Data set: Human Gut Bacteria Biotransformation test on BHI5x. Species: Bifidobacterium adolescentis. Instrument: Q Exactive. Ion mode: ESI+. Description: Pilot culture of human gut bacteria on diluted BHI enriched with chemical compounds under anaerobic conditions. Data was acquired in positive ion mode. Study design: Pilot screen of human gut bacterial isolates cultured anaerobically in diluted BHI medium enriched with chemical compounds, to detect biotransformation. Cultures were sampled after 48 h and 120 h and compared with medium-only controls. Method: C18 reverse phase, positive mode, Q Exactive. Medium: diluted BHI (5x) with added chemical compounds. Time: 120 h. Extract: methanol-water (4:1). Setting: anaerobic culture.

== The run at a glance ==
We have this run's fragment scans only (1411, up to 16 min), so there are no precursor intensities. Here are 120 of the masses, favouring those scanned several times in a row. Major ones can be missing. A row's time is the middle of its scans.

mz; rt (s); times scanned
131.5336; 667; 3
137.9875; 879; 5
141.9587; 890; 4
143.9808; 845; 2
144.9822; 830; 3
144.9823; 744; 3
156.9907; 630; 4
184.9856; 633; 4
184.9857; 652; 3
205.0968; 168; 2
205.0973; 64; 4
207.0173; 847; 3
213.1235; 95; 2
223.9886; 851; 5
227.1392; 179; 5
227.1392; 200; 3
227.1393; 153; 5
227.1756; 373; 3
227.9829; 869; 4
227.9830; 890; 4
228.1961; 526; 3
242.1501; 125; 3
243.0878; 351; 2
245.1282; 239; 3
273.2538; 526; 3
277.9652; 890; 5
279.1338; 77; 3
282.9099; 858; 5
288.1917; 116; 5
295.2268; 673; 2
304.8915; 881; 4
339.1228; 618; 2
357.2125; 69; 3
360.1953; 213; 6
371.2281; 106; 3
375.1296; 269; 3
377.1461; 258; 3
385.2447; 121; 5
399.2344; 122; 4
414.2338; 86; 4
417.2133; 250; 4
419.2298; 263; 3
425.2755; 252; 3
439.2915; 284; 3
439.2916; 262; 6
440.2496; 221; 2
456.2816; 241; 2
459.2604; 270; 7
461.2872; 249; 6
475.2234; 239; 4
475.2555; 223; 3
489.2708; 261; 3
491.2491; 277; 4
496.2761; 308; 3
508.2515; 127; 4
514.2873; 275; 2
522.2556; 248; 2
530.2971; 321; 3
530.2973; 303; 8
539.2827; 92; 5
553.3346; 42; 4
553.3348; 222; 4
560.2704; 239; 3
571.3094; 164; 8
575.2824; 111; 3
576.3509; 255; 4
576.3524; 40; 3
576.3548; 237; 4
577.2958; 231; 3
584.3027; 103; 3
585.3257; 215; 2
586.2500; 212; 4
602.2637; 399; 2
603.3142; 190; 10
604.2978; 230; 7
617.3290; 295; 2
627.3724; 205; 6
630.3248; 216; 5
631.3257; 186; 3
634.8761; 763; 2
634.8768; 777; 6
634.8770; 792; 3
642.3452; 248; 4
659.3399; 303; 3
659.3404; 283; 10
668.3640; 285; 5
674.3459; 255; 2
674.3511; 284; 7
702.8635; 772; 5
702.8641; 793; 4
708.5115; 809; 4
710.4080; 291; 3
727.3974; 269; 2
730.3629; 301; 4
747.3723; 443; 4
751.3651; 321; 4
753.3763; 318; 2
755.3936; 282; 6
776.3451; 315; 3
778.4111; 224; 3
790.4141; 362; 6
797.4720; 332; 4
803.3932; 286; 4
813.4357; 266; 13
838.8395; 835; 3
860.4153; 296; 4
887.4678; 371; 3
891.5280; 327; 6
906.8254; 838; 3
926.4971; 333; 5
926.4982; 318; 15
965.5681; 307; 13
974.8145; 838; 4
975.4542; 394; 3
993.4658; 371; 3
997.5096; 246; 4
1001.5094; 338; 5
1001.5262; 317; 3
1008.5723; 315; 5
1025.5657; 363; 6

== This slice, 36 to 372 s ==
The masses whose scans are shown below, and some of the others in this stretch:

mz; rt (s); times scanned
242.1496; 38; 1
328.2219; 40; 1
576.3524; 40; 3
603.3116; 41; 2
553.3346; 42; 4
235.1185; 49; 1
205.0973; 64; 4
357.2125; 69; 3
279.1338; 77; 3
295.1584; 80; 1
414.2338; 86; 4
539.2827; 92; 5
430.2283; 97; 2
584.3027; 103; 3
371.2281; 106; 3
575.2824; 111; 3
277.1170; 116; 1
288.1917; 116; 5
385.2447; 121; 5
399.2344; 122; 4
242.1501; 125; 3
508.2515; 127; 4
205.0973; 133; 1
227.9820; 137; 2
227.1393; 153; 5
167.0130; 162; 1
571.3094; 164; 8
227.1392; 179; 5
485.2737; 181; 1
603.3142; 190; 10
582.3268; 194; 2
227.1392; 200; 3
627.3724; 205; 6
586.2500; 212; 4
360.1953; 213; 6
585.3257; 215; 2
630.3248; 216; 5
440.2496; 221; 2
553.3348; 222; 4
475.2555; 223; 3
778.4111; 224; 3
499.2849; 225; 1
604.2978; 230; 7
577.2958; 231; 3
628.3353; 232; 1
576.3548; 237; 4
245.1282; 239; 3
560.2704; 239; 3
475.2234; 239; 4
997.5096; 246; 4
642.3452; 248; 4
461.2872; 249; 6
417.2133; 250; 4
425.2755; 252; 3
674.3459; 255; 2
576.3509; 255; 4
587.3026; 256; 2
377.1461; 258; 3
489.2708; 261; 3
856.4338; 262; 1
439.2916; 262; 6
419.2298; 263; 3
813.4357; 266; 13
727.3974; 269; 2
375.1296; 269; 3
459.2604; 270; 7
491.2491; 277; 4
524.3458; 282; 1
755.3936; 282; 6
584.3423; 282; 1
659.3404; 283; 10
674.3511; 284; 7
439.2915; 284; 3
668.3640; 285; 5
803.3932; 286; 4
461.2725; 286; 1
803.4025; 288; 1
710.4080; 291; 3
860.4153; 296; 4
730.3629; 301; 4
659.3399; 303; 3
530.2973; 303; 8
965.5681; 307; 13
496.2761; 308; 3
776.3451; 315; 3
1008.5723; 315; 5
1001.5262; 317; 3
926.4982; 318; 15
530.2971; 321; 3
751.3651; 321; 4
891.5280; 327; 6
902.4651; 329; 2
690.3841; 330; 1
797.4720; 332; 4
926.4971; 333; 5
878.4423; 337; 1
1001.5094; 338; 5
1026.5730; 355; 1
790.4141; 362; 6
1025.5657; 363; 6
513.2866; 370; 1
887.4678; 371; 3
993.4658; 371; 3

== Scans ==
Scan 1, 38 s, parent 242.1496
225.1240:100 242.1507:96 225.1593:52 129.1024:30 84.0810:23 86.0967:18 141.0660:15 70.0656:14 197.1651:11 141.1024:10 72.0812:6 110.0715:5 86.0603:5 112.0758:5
Ion C11H20N3O3+, likely [M+H]+ of C11H19N3O3; structure open. (p = 0.80).
Peak formulas, by exact mass: 242.1507 C11H20N3O3+ (precursor); 225.1240 C11H17N2O3+ (loss of NH3); 141.1024 C7H13N2O+ (loss of C4H7NO2); 141.0660 C6H9N2O2+ (loss of C5H11NO); 129.1024 C6H13N2O+ (loss of C5H7NO2); 112.0758 C6H10NO+ (loss of C5H10N2O2); 110.0715 C5H8N3+ (loss of C6H12O3); 86.0967 C5H12N+ (loss of C6H8N2O3); 86.0603 C4H8NO+ (loss of C7H12N2O2); 84.0810 C5H10N+ (loss of C6H10N2O3); 72.0812 C4H10N+ (loss of C7H10N2O3); 70.0656 C4H8N+ (loss of C7H12N2O3)
Ranked candidates for C11H19N3O3 [M+H]+: 0.48 CC(C)CC1NC(=O)C(CCC(N)=O)NC1=O; 0.03 NCCCCC1NC(=O)C2CC(O)CN2C1=O (in silico); 0.49 none of these

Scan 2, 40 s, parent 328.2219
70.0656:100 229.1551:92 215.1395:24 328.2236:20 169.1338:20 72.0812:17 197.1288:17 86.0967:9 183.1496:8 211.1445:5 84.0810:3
Tentatively Diprotin B, CC(C)CC(NC(=O)C1CCCN1C(=O)C(N)C(C)C)C(=O)O or a related isomer (C16H29N3O4, [M+H]+). (p = 0.52).
Peak formulas, by exact mass: 328.2236 C16H30N3O4+ (precursor); 229.1551 C11H21N2O3+ (loss of C5H9NO); 215.1395 C10H19N2O3+ (loss of C6H11NO); 211.1445 C11H19N2O2+ (loss of C5H11NO2); 197.1288 C10H17N2O2+ (loss of C6H13NO2); 183.1496 C10H19N2O+ (loss of C6H11NO3); 169.1338 C9H17N2O+ (loss of C7H13NO3); 86.0967 C5H12N+; 72.0812 C4H10N+; 70.0656 C4H8N+
Ranked candidates for C16H29N3O4 [M+H]+: 0.30 Diprotin B, CC(C)CC(NC(=O)C1CCCN1C(=O)C(N)C(C)C)C(=O)O; 0.11 CCC(C)C(NC(=O)C1CCCN1C(=O)C(N)C(C)C)C(=O)O; 0.59 none of these

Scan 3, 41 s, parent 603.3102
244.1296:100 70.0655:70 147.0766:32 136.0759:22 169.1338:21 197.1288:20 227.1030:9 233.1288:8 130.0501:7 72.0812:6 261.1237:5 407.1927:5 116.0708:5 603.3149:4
Fragments with one fitting formula: 169.1338 C9H17N2O+, 147.0766 C5H11N2O3+, 136.0759 C8H10NO+, 130.0501 C5H8NO3+, 116.0708 C5H10NO2+, 72.0812 C4H10N+, 70.0655 C4H8N+. Candidate ion formulas, none certain: C24H43N8O10+, score 0.21. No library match.

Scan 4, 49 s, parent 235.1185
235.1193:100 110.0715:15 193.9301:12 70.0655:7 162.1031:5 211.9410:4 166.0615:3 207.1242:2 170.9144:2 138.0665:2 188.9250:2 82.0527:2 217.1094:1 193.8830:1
Likely Cyclo(his-pro), O=C1C(Cc2cnc[nH]2)N=C(O)C2CCCN12 (C11H14N4O2, [M+H]+). (p = 0.76). Class: Carboxylic acids and derivatives.
Peak formulas, by exact mass: 235.1193 C11H15N4O2+ (precursor); 217.1094 C11H13N4O+ (loss of H2O); 207.1242 C10H15N4O+ (loss of CO); 166.0615 C7H8N3O2+ (loss of C4H7N); 162.1031 C9H12N3+ (loss of C2H3NO2); 138.0665 C6H8N3O+ (loss of C5H7NO); 110.0715 C5H8N3+ histidine immonium; 70.0655 C4H8N+ pyrrolinium (proline/pyrrolidine immonium)
Ranked candidates for C11H14N4O2 [M+H]+: 0.76 Cyclo(his-pro), O=C1C(Cc2cnc[nH]2)N=C(O)C2CCCN12; 0.24 none of these

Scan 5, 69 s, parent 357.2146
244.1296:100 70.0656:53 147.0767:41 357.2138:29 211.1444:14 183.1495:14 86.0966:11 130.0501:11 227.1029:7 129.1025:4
Tentatively Ile-Pro-Gln, CCC(C)C(N)C(=O)N1CCCC1C(=O)NC(CCC(N)=O)C(=O)O or a related isomer (C16H28N4O5, [M+H]+). (p = 0.53).
Peak formulas, by exact mass: 357.2138 C16H29N4O5+ (precursor); 244.1296 C10H18N3O4+ (loss of C6H11NO); 227.1029 C10H15N2O4+ (loss of C6H14N2O); 211.1444 C11H19N2O2+ (loss of C5H10N2O3); 183.1495 C10H19N2O+ (loss of C6H10N2O4); 147.0767 C5H11N2O3+; 130.0501 C5H8NO3+; 86.0966 C5H12N+; 70.0656 C4H8N+
Ranked candidates for C16H28N4O5 [M+H]+: 0.38 Ile-Pro-Gln, CCC(C)C(N)C(=O)N1CCCC1C(=O)NC(CCC(N)=O)C(=O)O; 0.20 Leu-Pro-Gln, CC(C)CC(N)C(=O)N1CCCC1C(=O)NC(CCC(N)=O)C(=O)O; 0.42 none of these

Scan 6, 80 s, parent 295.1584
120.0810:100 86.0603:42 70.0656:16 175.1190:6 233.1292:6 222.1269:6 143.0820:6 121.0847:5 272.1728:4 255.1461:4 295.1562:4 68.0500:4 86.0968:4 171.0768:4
Fragments with one fitting formula: 120.0810 C8H10N+, 86.0603 C4H8NO+, 70.0656 C4H8N+. No formula scored well. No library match.

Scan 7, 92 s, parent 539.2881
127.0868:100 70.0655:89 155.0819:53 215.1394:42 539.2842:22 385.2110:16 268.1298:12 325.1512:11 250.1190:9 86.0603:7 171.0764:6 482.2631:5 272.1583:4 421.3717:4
Fragments with one fitting formula: 171.0764 C7H11N2O3+, 155.0819 C7H11N2O2+, 127.0868 C6H11N2O+, 86.0603 C4H8NO+, 70.0655 C4H8N+. No formula scored well. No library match.

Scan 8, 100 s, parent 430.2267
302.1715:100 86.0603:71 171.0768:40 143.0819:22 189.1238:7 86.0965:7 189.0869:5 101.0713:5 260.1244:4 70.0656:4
Fragments with one fitting formula: 171.0768 C7H11N2O3+, 143.0819 C6H11N2O2+, 101.0713 C4H9N2O+, 86.0965 C5H12N+, 86.0603 C4H8NO+. No formula scored well. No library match.

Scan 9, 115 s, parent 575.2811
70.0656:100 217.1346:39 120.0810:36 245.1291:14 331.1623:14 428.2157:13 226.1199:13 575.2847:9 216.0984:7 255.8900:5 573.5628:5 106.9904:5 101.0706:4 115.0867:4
Tentatively NC(=O)CCC(NC(=O)C1CCCN1C(=O)C1CCCN1C(=O)C(N)Cc1ccccc1)C(=O)NC(CO)C(=O)O or a related isomer (C27H38N6O8, [M+H]+). (p = 0.53). Class: Polypeptides.
Peak formulas, by exact mass: 575.2847 C27H39N6O8+ (precursor); 331.1623 C13H23N4O6+; 245.1291 C14H17N2O2+; 217.1346 C13H17N2O+; 216.0984 C8H14N3O4+; 120.0810 C8H10N+; 115.0867 C5H11N2O+; 101.0706 C4H9N2O+; 70.0656 C4H8N+
Ranked candidates for C27H38N6O8 [M+H]+: 0.43 NC(=O)CCC(NC(=O)C1CCCN1C(=O)C1CCCN1C(=O)C(N)Cc1ccccc1)C(=O)NC(CO)C(=O)O; 0.57 none of these

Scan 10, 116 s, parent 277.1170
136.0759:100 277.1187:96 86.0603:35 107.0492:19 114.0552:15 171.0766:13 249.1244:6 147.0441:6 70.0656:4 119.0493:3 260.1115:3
Tentatively cyclo(3-Hydroxy-Pro-Tyr), O=C1NC(Cc2ccc(O)cc2)C(=O)N2CC(O)CC12 or a related isomer (C14H16N2O4, [M+H]+). (p = 0.63). Class: Carboxylic acids and derivatives.
Peak formulas, by exact mass: 277.1187 C14H17N2O4+ (precursor); 249.1244 C13H17N2O3+ (loss of CO); 171.0766 C7H11N2O3+ (loss of C7H6O); 147.0441 C9H7O2+ (loss of C5H10N2O2); 136.0759 C8H10NO+ (loss of C6H7NO3); 114.0552 C5H8NO2+ (loss of C9H9NO2); 107.0492 C7H7O+ (loss of C7H10N2O3); 86.0603 C4H8NO+ (loss of C10H9NO3); 70.0656 C4H8N+

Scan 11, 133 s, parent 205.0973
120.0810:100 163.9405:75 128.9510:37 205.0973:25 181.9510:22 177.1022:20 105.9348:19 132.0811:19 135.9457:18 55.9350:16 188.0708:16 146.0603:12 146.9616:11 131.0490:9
Best ion formula, uncertain: C11H13N2O2+. Much of the strong signal is not assigned to this ion.

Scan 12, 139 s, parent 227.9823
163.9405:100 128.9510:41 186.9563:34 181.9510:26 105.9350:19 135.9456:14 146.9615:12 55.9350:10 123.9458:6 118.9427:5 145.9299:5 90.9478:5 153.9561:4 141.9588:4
Likely inorganic or metal-containing ion. (p = 0.80)

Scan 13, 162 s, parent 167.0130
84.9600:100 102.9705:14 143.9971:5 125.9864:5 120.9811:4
Likely inorganic or metal-containing ion. (p = 0.80)

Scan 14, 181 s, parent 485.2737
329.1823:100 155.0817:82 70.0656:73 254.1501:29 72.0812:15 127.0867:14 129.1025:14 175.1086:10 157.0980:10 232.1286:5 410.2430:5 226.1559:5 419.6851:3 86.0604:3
Fragments with one fitting formula: 155.0817 C7H11N2O2+, 129.1025 C6H13N2O+, 127.0867 C6H11N2O+, 72.0812 C4H10N+, 70.0656 C4H8N+. No formula scored well. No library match.

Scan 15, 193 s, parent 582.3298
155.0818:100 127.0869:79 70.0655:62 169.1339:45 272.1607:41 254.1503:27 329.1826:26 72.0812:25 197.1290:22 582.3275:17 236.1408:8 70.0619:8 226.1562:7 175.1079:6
Fragments with one fitting formula: 169.1339 C9H17N2O+, 155.0818 C7H11N2O2+, 127.0869 C6H11N2O+, 72.0812 C4H10N+, 70.0655 C4H8N+. No formula scored well. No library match.

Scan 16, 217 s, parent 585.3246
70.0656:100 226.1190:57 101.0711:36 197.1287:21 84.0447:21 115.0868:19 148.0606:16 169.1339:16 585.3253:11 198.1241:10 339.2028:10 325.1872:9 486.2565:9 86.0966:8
Tentatively CC(C)CC(NC(=O)C(CCC(N)=O)NC(=O)C1CCCN1C(=O)C(N)C(C)C)C(=O)NC(CCC(=O)O)C(=O)O or a related isomer (C26H44N6O9, [M+H]+). (p = 0.52). Class: Polypeptides.
Peak formulas, by exact mass: 585.3253 C26H45N6O9+ (precursor); 486.2565 C21H36N5O8+ (loss of C5H9NO); 226.1190 C10H16N3O3+; 198.1241 C9H16N3O2+; 197.1287 C10H17N2O2+; 169.1339 C9H17N2O+; 148.0606 C5H10NO4+; 115.0868 C5H11N2O+; 101.0711 C4H9N2O+; 86.0966 C5H12N+; 84.0447 C4H6NO+; 70.0656 C4H8N+
Ranked candidates for C26H44N6O9 [M+H]+: 0.36 CC(C)CC(NC(=O)C(CCC(N)=O)NC(=O)C1CCCN1C(=O)C(N)C(C)C)C(=O)NC(CCC(=O)O)C(=O)O; 0.64 none of these

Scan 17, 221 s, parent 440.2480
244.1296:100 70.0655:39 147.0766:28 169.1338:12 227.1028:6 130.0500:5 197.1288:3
Fragments with one fitting formula: 169.1338 C9H17N2O+, 147.0766 C5H11N2O3+, 70.0655 C4H8N+. Candidate ion formulas, none certain: C18H35N5NaO6+, score 0.09. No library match.

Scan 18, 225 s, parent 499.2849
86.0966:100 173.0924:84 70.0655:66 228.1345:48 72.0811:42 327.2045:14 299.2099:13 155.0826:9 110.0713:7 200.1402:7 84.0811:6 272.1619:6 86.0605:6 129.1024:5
Fragments with one fitting formula: 173.0924 C7H13N2O3+, 129.1024 C6H13N2O+, 110.0713 C5H8N3+, 86.0966 C5H12N+, 86.0605 C4H8NO+, 84.0811 C5H10N+, 72.0811 C4H10N+, 70.0655 C4H8N+. No formula scored well. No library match.

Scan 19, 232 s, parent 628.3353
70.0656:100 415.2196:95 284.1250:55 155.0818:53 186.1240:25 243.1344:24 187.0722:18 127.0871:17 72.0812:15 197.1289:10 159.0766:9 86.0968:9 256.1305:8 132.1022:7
Fragments with one fitting formula: 159.0766 C6H11N2O3+, 155.0818 C7H11N2O2+, 132.1022 C6H14NO2+, 127.0871 C6H11N2O+, 86.0968 C5H12N+, 72.0812 C4H10N+, 70.0656 C4H8N+. No formula scored well. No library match.

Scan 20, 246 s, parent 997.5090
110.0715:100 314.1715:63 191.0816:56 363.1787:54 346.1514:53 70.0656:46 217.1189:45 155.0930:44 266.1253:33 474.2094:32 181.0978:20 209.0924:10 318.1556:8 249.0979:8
Ion C46H69N12O13+, likely [M+H]+ of C46H68N12O13; structure open. (p = 0.76).
Peak formulas, by exact mass: 346.1514 C16H20N5O4+; 314.1715 C14H24N3O5+; 266.1253 C11H16N5O3+; 217.1189 C9H17N2O4+; 209.0924 C10H13N2O3+; 191.0816 C10H11N2O2+; 181.0978 C9H13N2O2+; 155.0930 C6H11N4O+; 110.0715 C5H8N3+; 70.0656 C4H8N+

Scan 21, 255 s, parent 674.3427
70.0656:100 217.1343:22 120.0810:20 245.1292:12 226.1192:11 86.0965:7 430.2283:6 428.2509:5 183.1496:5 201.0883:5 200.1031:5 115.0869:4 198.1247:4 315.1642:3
Fragments with one fitting formula: 120.0810 C8H10N+, 86.0965 C5H12N+, 70.0656 C4H8N+. No formula scored well. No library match.

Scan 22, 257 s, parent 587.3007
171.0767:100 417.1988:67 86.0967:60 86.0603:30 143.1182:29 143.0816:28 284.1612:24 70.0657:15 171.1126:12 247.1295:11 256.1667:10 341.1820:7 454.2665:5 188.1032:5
Fragments with one fitting formula: 171.1126 C8H15N2O2+, 171.0767 C7H11N2O3+, 143.1182 C7H15N2O+, 143.0816 C6H11N2O2+, 86.0967 C5H12N+, 86.0603 C4H8NO+, 70.0657 C4H8N+. No formula scored well. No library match.

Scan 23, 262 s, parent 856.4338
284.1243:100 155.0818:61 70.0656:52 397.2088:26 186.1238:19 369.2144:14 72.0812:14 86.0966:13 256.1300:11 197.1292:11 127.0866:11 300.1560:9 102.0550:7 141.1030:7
Fragments with one fitting formula: 155.0818 C7H11N2O2+, 141.1030 C7H13N2O+, 127.0866 C6H11N2O+, 102.0550 C4H8NO2+, 86.0966 C5H12N+, 72.0812 C4H10N+, 70.0656 C4H8N+. No formula scored well. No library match.

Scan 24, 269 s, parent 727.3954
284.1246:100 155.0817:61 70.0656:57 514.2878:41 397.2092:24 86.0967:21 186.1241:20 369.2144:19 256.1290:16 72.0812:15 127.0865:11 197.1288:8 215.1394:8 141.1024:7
Best ion formula, uncertain: C32H55N8O11+. (p = 0.64).
Peak formulas, by exact mass: 514.2878 C23H40N5O8+; 284.1246 C12H18N3O5+; 256.1290 C11H18N3O4+; 215.1394 C10H19N2O3+; 197.1288 C10H17N2O2+; 186.1241 C8H16N3O2+; 155.0817 C7H11N2O2+; 141.1024 C7H13N2O+; 127.0865 C6H11N2O+; 86.0967 C5H12N+; 72.0812 C4H10N+; 70.0656 C4H8N+

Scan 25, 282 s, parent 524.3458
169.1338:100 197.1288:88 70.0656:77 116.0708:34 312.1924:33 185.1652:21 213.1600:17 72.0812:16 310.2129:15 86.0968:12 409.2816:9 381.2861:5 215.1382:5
Tentatively CC(C)CC(NC(=O)C(N)C(C)C)C(=O)N1CCCC1C(=O)NC(C(=O)N1CCCC1C(=O)O)C(C)C or a related isomer (C26H45N5O6, [M+H]+). (p = 0.61).
Peak formulas, by exact mass: 409.2816 C21H37N4O4+ (loss of C5H9NO2); 381.2861 C20H37N4O3+ (loss of C6H9NO3); 312.1924 C15H26N3O4+; 310.2129 C16H28N3O3+; 213.1600 C11H21N2O2+; 197.1288 C10H17N2O2+; 185.1652 C10H21N2O+; 169.1338 C9H17N2O+; 116.0708 C5H10NO2+; 86.0968 C5H12N+; 72.0812 C4H10N+; 70.0656 C4H8N+

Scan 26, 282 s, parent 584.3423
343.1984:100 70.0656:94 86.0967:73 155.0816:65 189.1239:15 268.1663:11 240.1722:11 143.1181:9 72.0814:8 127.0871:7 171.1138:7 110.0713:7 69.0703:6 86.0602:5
Fragments with one fitting formula: 155.0816 C7H11N2O2+, 143.1181 C7H15N2O+, 127.0871 C6H11N2O+, 110.0713 C5H8N3+, 86.0967 C5H12N+, 86.0602 C4H8NO+, 72.0814 C4H10N+, 70.0656 C4H8N+, 69.0703 C5H9+. No formula scored well. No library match.

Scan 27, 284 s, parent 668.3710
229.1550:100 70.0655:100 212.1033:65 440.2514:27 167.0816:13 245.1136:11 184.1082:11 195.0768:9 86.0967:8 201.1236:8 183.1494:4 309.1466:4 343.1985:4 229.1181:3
Best ion formula, uncertain: C29H50N9O9+. A better scan would help confirm this. (p = 0.75).
Peak formulas, by exact mass: 440.2514 C20H34N5O6+; 245.1136 C10H17N2O5+; 229.1550 C11H21N2O3+; 212.1033 C9H14N3O3+; 201.1236 C9H17N2O3+; 195.0768 C9H11N2O3+; 184.1082 C8H14N3O2+; 183.1494 C10H19N2O+; 167.0816 C8H11N2O2+; 86.0967 C5H12N+; 70.0655 C4H8N+

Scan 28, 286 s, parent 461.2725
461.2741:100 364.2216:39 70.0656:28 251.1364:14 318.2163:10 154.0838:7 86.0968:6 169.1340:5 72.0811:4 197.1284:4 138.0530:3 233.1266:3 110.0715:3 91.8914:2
Ion C22H38N4NaO5+, likely [M+Na]+ of C22H38N4O5; structure open. (p = 0.85). Class: Polypeptides.
Peak formulas, by exact mass: 461.2741 C22H38N4NaO5+ (precursor); 364.2216 C17H31N3NaO4+ (loss of C5H7NO); 318.2163 C16H29N3NaO2+ (loss of C6H9NO3); 251.1364 C11H20N2NaO3+; 233.1266 C11H18N2NaO2+; 197.1284 C10H17N2O2+; 169.1340 C9H17N2O+; 154.0838 C6H13NNaO2+; 138.0530 C5H9NNaO2+; 110.0715 C5H8N3+; 86.0968 C5H12N+; 72.0811 C4H10N+; 70.0656 C4H8N+

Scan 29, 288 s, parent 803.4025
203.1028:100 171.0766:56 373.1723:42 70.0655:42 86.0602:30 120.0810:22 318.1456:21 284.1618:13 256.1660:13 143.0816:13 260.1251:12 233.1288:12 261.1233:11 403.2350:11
Fragments with one fitting formula: 171.0766 C7H11N2O3+, 143.0816 C6H11N2O2+, 120.0810 C8H10N+, 86.0602 C4H8NO+, 70.0655 C4H8N+. No formula scored well. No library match.

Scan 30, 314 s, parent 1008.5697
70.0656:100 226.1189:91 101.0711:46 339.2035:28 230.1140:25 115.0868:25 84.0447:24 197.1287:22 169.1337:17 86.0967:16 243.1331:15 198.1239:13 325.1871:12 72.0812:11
Tentatively CCC(C)C(NC(=O)C(CCC(=O)O)NC(=O)C(CC(C)C)NC(=O)C(CCC(N)=O)NC(=O)C1CCCN1C(=O)C(N)C(C)C)C(=O)NC(C(=O)N1CCCC1C(=O)NC(CC(N)=O)C(=O)O)C(C)C or a related isomer (C46H77N11O14, [M+H]+). (p = 0.51).
Peak formulas, by exact mass: 243.1331 C9H17N5O3+•; 230.1140 C9H16N3O4+; 226.1189 C10H16N3O3+; 198.1239 C9H16N3O2+; 197.1287 C10H17N2O2+; 169.1337 C9H17N2O+; 115.0868 C5H11N2O+; 101.0711 C4H9N2O+; 86.0967 C5H12N+; 84.0447 C4H6NO+; 72.0812 C4H10N+; 70.0656 C4H8N+
Ranked candidates for C46H77N11O14 [M+H]+: 0.24 CCC(C)C(NC(=O)C(CCC(=O)O)NC(=O)C(CC(C)C)NC(=O)C(CCC(N)=O)NC(=O)C1CCCN1C(=O)C(N)C(C)C)C(=O)NC(C(=O)N1CCCC1C(=O)NC(CC(N)=O)C(=O)O)C(C)C; 0.76 none of these

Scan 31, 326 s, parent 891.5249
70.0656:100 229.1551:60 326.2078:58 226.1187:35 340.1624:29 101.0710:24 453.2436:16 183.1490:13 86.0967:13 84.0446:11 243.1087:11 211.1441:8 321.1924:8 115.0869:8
Fragments with one fitting formula: 115.0869 C5H11N2O+, 101.0710 C4H9N2O+, 86.0967 C5H12N+, 84.0446 C4H6NO+, 70.0656 C4H8N+. No formula scored well. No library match.

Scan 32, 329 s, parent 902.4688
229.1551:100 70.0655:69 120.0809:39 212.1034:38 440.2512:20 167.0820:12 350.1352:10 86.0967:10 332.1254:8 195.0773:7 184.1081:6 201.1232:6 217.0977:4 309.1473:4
Fragments with one fitting formula: 167.0820 C8H11N2O2+, 120.0809 C8H10N+, 86.0967 C5H12N+, 70.0655 C4H8N+. No formula scored well. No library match.

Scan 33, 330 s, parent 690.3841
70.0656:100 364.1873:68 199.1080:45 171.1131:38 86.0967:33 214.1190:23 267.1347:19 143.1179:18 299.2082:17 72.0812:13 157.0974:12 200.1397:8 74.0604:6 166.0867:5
Fragments with one fitting formula: 171.1131 C8H15N2O2+, 166.0867 C9H12NO2+, 157.0974 C7H13N2O2+, 143.1179 C7H15N2O+, 86.0967 C5H12N+, 74.0604 C3H8NO+, 72.0812 C4H10N+, 70.0656 C4H8N+. No formula scored well. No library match.

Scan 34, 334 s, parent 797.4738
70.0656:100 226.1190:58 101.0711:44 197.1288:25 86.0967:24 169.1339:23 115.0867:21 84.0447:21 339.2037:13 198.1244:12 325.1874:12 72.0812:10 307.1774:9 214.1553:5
Ion C37H65N8O11+, likely [M+H]+ of C37H64N8O11; structure open. A better scan would help confirm this. (p = 0.72).
Peak formulas, by exact mass: 325.1874 C15H25N4O4+; 307.1774 C15H23N4O3+; 226.1190 C10H16N3O3+; 214.1553 C10H20N3O2+; 198.1244 C9H16N3O2+; 197.1288 C10H17N2O2+; 169.1339 C9H17N2O+; 115.0867 C5H11N2O+; 101.0711 C4H9N2O+; 86.0967 C5H12N+; 84.0447 C4H6NO+; 72.0812 C4H10N+; 70.0656 C4H8N+

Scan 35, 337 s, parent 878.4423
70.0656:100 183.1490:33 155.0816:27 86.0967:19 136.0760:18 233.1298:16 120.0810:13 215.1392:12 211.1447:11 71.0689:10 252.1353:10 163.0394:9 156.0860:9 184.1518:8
Ion C43H60N9O11+, likely [M+H]+ of C43H59N9O11; structure open. A better scan would help confirm this. (p = 0.74).
Peak formulas, by exact mass: 252.1353 C12H18N3O3+; 233.1298 C13H17N2O2+; 215.1392 C10H19N2O3+; 211.1447 C11H19N2O2+; 183.1490 C10H19N2O+; 163.0394 C9H7O3+; 155.0816 C7H11N2O2+; 136.0760 C8H10NO+; 120.0810 C8H10N+; 86.0967 C5H12N+; 70.0656 C4H8N+

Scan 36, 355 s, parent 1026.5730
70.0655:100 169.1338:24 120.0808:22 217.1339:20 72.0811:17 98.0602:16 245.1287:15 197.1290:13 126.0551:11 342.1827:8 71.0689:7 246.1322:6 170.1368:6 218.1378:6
Best ion formula, uncertain: C50H77N10O13+. The selected precursor is its M+1 isotope peak. (p = 0.67)

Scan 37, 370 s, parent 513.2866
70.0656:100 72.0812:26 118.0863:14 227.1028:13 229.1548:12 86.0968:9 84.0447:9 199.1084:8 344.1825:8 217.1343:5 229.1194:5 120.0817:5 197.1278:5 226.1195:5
Fragments with one fitting formula: 118.0863 C5H12NO2+, 86.0968 C5H12N+, 84.0447 C4H6NO+, 72.0812 C4H10N+, 70.0656 C4H8N+. No formula scored well. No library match.

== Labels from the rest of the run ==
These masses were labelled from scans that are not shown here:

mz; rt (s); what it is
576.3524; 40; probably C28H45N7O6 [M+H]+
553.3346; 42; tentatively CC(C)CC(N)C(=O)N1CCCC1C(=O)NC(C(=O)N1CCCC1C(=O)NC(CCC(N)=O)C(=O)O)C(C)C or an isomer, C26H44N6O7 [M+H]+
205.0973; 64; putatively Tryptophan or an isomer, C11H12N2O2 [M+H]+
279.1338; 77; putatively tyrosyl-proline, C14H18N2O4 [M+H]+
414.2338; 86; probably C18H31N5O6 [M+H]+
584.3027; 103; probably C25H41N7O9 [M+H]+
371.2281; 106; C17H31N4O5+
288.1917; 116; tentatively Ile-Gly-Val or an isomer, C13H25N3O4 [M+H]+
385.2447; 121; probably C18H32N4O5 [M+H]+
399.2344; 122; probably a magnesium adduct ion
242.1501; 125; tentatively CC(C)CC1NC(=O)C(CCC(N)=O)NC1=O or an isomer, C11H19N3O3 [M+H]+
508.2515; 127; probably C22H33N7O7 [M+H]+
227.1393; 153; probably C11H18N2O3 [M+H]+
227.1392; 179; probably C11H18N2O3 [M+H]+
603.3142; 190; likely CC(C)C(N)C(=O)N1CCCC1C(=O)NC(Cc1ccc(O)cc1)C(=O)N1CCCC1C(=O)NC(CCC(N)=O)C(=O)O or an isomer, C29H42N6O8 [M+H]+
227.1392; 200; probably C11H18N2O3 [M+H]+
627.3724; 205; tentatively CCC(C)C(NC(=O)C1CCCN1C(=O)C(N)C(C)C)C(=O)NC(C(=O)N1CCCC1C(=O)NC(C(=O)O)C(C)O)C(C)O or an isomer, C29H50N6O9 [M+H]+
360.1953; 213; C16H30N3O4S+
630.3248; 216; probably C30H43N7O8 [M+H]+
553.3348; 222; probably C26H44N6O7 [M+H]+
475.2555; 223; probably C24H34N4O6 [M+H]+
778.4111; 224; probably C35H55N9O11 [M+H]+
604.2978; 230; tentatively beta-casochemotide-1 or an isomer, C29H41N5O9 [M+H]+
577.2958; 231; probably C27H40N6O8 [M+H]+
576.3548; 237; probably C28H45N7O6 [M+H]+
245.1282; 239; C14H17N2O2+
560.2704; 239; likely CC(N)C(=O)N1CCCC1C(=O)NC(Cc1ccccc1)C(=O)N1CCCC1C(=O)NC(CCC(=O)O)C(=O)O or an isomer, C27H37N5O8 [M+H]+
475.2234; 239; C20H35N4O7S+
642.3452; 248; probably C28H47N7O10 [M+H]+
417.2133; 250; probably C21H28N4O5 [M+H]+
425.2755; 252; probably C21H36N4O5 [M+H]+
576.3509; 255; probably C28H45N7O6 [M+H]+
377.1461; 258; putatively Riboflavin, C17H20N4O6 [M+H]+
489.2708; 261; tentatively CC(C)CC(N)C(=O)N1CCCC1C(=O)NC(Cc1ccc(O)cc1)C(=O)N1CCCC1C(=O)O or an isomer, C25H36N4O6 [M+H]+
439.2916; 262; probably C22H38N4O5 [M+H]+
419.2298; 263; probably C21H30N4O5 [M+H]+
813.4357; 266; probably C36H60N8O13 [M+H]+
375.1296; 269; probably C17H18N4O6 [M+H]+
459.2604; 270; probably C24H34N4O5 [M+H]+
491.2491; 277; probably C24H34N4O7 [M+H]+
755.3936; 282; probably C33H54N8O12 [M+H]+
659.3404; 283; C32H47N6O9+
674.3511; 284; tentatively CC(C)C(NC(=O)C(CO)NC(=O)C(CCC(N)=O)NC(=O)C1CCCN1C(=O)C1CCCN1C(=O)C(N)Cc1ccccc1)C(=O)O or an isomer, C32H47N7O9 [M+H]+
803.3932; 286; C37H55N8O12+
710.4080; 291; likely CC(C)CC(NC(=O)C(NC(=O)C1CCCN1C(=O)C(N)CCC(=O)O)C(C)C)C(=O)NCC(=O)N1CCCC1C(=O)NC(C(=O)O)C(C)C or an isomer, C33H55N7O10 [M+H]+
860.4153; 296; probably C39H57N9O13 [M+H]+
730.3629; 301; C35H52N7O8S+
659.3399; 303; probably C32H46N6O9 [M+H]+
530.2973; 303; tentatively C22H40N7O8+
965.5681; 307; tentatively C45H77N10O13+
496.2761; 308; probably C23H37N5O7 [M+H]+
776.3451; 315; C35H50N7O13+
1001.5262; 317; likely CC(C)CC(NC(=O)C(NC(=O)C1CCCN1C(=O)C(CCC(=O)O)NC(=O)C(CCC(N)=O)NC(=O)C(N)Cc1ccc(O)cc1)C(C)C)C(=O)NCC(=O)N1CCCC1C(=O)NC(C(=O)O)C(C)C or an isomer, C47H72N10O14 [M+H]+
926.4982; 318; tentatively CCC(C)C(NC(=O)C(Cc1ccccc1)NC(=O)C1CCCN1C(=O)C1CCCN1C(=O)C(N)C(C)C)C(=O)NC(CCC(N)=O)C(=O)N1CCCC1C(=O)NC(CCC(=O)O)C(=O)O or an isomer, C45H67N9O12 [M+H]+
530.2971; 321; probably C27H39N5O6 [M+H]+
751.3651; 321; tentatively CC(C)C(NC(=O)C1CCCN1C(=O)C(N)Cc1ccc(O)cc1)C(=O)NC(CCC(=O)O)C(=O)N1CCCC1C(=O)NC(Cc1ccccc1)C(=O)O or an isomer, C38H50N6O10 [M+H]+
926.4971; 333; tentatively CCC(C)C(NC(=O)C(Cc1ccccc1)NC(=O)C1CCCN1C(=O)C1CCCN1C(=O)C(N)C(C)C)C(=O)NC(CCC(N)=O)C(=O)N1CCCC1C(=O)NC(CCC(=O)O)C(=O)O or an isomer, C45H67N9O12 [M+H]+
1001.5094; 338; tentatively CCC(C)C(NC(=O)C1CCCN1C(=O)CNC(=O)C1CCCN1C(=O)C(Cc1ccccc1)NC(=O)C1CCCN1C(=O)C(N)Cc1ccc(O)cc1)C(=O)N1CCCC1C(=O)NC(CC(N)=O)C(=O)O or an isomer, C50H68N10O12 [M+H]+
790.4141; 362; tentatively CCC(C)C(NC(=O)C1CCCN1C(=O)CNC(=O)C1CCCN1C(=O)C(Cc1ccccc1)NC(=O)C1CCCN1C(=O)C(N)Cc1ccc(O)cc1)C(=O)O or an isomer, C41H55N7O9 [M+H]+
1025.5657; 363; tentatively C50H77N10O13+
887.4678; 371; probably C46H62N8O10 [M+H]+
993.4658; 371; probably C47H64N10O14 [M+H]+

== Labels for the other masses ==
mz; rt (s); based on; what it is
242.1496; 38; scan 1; probably C11H19N3O3 [M+H]+
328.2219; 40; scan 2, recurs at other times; tentatively Diprotin B or an isomer, C16H29N3O4 [M+H]+ (perhaps background, or a peak's tail)
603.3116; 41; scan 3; unknown
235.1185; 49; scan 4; likely Cyclo(his-pro), C11H14N4O2 [M+H]+
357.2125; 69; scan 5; tentatively Ile-Pro-Gln or an isomer, C16H28N4O5 [M+H]+
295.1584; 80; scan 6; unknown
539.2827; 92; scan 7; unknown
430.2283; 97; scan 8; unknown
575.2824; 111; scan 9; tentatively NC(=O)CCC(NC(=O)C1CCCN1C(=O)C1CCCN1C(=O)C(N)Cc1ccccc1)C(=O)NC(CO)C(=O)O or an isomer, C27H38N6O8 [M+H]+
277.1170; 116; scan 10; tentatively cyclo(3-Hydroxy-Pro-Tyr) or an isomer, C14H16N2O4 [M+H]+
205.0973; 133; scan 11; tentatively C11H13N2O2+ (the spectrum may be mixed)
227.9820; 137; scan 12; probably an inorganic or metal-containing ion
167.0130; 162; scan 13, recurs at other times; probably an inorganic or metal-containing ion (perhaps background, or a peak's tail)
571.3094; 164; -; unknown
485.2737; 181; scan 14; unknown
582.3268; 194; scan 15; unknown
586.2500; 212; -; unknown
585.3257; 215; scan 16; tentatively CC(C)CC(NC(=O)C(CCC(N)=O)NC(=O)C1CCCN1C(=O)C(N)C(C)C)C(=O)NC(CCC(=O)O)C(=O)O or an isomer, C26H44N6O9 [M+H]+
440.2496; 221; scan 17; unknown
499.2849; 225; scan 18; unknown
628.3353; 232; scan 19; unknown
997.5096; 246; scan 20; probably C46H68N12O13 [M+H]+
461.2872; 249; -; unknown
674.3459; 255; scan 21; unknown
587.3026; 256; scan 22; unknown
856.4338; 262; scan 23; unknown
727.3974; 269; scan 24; tentatively C32H55N8O11+
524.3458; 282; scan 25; tentatively CC(C)CC(NC(=O)C(N)C(C)C)C(=O)N1CCCC1C(=O)NC(C(=O)N1CCCC1C(=O)O)C(C)C or an isomer, C26H45N5O6 [M+H]+
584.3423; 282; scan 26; unknown
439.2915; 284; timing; probably [M+H]+ of the molecule that gives 461.2725 (C22H38N4O5)
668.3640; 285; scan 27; tentatively C29H50N9O9+
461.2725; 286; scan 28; probably C22H38N4O5 [M+Na]+
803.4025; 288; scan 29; unknown
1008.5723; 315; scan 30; tentatively CCC(C)C(NC(=O)C(CCC(=O)O)NC(=O)C(CC(C)C)NC(=O)C(CCC(N)=O)NC(=O)C1CCCN1C(=O)C(N)C(C)C)C(=O)NC(C(=O)N1CCCC1C(=O)NC(CC(N)=O)C(=O)O)C(C)C or an isomer, C46H77N11O14 [M+H]+
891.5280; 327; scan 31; unknown
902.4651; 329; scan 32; unknown
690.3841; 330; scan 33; unknown
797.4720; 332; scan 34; probably C37H64N8O11 [M+H]+
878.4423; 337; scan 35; probably C43H59N9O11 [M+H]+
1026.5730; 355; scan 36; perhaps an isotope peak of C50H77N10O13+
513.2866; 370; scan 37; unknown

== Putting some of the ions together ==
- At 286 s, 2 masses probably come from one molecule, C22H38N4O5: 461.2725 [M+Na]+ and 439.2915 [M+H]+.